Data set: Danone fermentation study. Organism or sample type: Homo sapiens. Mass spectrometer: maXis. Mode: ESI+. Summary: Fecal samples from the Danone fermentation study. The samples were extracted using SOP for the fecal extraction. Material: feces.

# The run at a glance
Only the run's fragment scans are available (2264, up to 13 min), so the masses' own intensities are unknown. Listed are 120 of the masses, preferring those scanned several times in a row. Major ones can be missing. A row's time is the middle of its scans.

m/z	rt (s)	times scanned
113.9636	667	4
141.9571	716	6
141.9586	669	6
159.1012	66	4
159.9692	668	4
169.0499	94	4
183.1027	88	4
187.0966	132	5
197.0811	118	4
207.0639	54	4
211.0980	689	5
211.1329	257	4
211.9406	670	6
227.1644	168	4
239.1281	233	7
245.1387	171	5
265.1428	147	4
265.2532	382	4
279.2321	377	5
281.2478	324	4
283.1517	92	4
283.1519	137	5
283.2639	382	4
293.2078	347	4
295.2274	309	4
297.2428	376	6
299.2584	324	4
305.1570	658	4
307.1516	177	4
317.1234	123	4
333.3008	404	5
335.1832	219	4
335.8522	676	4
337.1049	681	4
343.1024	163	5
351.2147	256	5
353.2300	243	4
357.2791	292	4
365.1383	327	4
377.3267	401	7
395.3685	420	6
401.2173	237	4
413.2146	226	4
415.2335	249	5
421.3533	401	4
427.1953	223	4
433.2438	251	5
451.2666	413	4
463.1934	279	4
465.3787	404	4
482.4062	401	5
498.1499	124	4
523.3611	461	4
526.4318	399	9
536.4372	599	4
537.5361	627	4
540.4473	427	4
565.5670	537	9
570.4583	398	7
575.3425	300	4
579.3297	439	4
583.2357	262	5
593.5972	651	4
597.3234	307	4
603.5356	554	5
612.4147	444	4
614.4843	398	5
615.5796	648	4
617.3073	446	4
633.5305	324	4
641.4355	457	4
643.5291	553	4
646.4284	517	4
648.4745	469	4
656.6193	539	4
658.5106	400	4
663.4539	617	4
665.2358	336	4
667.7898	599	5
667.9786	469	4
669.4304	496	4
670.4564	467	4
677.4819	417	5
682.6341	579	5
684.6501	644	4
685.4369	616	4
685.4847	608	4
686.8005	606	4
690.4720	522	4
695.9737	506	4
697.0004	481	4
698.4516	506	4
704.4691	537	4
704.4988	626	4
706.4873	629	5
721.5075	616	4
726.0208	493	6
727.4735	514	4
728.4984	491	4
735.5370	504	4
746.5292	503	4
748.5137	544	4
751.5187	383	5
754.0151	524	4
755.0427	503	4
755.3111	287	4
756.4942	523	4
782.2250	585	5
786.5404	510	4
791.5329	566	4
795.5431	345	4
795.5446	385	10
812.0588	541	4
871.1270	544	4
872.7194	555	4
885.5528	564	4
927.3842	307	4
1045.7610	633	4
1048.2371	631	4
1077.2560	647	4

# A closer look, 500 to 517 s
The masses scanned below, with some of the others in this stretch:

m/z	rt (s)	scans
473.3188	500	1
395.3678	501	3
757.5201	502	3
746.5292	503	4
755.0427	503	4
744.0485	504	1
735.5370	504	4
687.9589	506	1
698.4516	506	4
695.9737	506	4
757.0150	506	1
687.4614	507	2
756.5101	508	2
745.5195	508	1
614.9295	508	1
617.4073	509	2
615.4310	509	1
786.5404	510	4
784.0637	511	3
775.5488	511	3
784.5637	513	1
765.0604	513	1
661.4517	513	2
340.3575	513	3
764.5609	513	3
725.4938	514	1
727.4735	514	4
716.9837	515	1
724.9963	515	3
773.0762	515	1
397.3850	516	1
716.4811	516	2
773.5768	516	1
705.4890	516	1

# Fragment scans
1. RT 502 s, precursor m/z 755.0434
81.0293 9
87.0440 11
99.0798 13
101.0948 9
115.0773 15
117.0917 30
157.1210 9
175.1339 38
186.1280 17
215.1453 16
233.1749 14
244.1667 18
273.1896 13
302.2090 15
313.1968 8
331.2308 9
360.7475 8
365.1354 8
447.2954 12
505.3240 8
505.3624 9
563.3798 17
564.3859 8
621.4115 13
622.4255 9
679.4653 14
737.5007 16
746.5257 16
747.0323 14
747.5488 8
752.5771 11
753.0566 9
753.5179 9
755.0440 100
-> Fragments with one fitting formula: 117.0917 C6H13O2+, 87.0440 C4H7O2+.

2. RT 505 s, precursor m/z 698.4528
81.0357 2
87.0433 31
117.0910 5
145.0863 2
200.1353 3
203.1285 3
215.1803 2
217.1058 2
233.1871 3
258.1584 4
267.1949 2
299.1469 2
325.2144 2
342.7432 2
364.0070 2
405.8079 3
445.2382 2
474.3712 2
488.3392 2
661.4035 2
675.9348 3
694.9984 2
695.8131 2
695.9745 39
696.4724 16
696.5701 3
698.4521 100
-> Fragments with one fitting formula: 145.0863 C7H13O3+, 87.0433 C4H7O2+.

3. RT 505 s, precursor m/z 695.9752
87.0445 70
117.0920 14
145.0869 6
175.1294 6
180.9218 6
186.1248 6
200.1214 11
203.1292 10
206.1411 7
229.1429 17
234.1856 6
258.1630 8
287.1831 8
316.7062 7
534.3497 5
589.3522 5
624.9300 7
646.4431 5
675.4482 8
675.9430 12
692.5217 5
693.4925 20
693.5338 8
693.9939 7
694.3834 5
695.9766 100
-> Fragments with one fitting formula: 145.0869 C7H13O3+, 117.0920 C6H13O2+, 87.0445 C4H7O2+.

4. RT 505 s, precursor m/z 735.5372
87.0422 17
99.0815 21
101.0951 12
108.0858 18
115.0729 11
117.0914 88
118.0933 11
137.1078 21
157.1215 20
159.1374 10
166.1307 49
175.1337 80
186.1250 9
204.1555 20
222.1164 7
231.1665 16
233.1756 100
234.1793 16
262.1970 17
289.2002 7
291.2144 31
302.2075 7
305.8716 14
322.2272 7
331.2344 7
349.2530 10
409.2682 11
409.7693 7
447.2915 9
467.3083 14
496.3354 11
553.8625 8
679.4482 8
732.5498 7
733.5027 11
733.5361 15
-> Fragments with one fitting formula: 137.1078 C8H13N2+, 117.0914 C6H13O2+.

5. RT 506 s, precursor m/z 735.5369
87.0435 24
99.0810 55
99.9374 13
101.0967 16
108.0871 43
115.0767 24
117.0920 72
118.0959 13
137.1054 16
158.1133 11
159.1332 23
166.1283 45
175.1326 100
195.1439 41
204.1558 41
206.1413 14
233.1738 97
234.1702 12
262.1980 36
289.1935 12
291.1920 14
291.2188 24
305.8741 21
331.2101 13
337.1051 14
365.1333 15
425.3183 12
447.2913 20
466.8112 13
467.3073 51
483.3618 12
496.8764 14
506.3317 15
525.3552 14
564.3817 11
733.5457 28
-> Fragments with one fitting formula: 117.0920 C6H13O2+, 101.0967 C6H13O+, 99.0810 C6H11O+, 87.0435 C4H7O2+.

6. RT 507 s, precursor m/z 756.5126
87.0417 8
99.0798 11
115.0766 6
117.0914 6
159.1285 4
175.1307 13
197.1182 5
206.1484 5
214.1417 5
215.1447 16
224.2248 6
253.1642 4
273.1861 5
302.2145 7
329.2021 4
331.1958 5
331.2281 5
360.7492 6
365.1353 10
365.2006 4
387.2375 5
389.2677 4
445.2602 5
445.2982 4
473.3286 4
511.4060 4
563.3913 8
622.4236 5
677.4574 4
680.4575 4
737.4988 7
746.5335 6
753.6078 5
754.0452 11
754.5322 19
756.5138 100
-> Best ion formula, uncertain: C41H75NO9P+. A better scan would help confirm this.

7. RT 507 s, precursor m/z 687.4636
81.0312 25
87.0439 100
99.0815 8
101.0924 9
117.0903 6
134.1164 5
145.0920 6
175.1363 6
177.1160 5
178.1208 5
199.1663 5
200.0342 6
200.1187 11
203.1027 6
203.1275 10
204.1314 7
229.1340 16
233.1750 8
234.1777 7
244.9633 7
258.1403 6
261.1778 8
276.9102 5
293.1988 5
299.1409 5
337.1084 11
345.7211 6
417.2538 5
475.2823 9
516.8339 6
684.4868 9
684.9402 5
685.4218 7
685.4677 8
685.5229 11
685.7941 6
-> Fragments with one fitting formula: 99.0815 C6H11O+, 87.0439 C4H7O2+.

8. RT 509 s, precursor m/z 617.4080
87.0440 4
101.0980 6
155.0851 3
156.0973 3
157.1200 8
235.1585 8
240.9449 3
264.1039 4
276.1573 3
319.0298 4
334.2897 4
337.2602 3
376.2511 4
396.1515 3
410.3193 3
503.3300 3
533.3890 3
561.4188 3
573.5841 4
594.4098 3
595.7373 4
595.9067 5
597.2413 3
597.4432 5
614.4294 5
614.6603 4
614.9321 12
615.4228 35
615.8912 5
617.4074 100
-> Best ion formula, uncertain: C36H57O8+. A better scan would help confirm this.

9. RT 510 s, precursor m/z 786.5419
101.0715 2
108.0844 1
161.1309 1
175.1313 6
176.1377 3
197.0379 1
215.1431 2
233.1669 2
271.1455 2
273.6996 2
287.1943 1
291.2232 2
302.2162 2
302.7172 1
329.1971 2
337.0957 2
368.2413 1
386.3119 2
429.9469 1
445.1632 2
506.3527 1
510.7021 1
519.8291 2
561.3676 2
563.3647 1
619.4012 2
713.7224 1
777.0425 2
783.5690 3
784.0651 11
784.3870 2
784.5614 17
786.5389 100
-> Best ion formula, uncertain: C46H77NO7P+. A better scan would help confirm this.

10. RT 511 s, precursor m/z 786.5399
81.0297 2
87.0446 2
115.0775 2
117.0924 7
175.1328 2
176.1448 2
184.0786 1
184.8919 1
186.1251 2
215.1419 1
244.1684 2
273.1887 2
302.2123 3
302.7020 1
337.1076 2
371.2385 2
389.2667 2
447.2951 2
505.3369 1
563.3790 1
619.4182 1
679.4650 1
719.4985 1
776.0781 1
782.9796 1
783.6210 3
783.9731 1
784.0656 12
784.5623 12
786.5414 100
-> Best ion formula, uncertain: C46H77NO7P+. A better scan would help confirm this.

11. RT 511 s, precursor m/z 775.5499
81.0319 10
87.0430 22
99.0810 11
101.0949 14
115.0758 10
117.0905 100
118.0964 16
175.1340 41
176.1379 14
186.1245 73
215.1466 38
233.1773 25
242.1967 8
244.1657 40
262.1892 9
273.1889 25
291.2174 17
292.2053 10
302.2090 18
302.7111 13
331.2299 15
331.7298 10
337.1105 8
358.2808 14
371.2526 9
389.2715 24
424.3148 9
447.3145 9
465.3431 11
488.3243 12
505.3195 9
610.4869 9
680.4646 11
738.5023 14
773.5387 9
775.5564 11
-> Fragments with one fitting formula: 115.0758 C6H11O2+, 99.0810 C6H11O+.

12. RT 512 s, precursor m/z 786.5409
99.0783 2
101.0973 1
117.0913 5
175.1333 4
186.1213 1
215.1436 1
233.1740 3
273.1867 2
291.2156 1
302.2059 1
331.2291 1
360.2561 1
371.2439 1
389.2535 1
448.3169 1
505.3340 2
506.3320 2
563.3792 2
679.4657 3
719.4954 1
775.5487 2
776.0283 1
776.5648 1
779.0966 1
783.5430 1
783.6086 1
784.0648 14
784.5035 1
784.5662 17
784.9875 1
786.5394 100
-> Best ion formula, uncertain: C46H77NO7P+. A better scan would help confirm this.

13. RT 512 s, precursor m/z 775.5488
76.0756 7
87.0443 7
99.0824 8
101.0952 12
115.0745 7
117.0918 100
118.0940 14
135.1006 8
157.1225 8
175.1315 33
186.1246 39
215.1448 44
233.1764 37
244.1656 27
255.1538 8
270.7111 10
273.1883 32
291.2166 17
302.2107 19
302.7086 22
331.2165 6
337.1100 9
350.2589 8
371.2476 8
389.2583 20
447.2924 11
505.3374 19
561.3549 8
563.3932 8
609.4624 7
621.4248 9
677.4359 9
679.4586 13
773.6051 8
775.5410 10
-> Fragments with one fitting formula: 117.0918 C6H13O2+, 87.0443 C4H7O2+, 76.0756 C3H10NO+.

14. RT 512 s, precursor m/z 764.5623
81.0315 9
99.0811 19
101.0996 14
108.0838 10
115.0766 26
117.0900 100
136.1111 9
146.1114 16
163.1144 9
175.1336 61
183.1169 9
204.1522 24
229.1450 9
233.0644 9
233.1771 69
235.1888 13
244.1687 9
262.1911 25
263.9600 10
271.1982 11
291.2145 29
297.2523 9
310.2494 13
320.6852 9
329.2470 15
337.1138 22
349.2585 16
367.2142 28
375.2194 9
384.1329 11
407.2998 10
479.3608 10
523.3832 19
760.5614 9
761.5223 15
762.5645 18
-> Best ion formula, uncertain: C44H79NO7P+. A better scan would help confirm this.

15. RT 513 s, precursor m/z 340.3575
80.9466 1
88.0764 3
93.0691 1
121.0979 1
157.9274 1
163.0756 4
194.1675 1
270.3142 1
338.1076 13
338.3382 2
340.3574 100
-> Best ion formula, uncertain: C22H46NO+.

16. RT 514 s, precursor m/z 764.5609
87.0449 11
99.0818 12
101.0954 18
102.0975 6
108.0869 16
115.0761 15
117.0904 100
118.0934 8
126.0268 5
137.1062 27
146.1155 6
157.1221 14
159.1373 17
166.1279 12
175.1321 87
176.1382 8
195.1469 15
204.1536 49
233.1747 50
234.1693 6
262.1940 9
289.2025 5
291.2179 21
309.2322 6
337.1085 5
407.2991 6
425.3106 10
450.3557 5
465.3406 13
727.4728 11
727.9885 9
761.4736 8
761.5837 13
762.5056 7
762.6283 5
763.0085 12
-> A weak lead: PC 36:4, C44H80NO8P, [M+H-H2O]+. A better scan would help confirm this. (p = 0.68).
Peak assignments:
234.1693: C11H24NO4+
233.1747: C12H25O4+
175.1321: C9H19O3+
159.1373: C9H19O2+
157.1221: C9H17O2+
117.0904: C6H13O2+
115.0761: C6H11O2+
101.0954: C6H13O+
87.0449: C4H7O2+

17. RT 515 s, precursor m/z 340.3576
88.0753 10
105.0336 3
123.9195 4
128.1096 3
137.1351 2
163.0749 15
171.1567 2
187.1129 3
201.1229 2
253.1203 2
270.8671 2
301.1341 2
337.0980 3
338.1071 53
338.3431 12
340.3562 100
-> Best ion formula, uncertain: C22H46NO+.

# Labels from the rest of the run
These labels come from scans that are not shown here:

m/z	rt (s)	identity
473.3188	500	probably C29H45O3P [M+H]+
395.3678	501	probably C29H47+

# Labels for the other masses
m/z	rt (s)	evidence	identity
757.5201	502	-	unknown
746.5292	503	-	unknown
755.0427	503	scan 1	unknown
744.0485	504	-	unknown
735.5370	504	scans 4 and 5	unknown
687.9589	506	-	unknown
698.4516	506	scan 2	unknown
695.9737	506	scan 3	unknown
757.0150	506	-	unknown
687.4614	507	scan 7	unknown
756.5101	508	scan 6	tentatively C41H75NO9P+
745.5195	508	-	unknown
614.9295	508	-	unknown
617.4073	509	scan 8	tentatively C36H57O8+
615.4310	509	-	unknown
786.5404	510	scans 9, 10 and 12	tentatively C46H77NO7P+
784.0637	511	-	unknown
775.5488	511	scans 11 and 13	unknown
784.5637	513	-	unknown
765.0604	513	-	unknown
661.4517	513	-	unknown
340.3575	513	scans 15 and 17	tentatively C22H46NO+
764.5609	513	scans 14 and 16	tentatively PC 36:4, C44H80NO8P [M+H-H2O]+
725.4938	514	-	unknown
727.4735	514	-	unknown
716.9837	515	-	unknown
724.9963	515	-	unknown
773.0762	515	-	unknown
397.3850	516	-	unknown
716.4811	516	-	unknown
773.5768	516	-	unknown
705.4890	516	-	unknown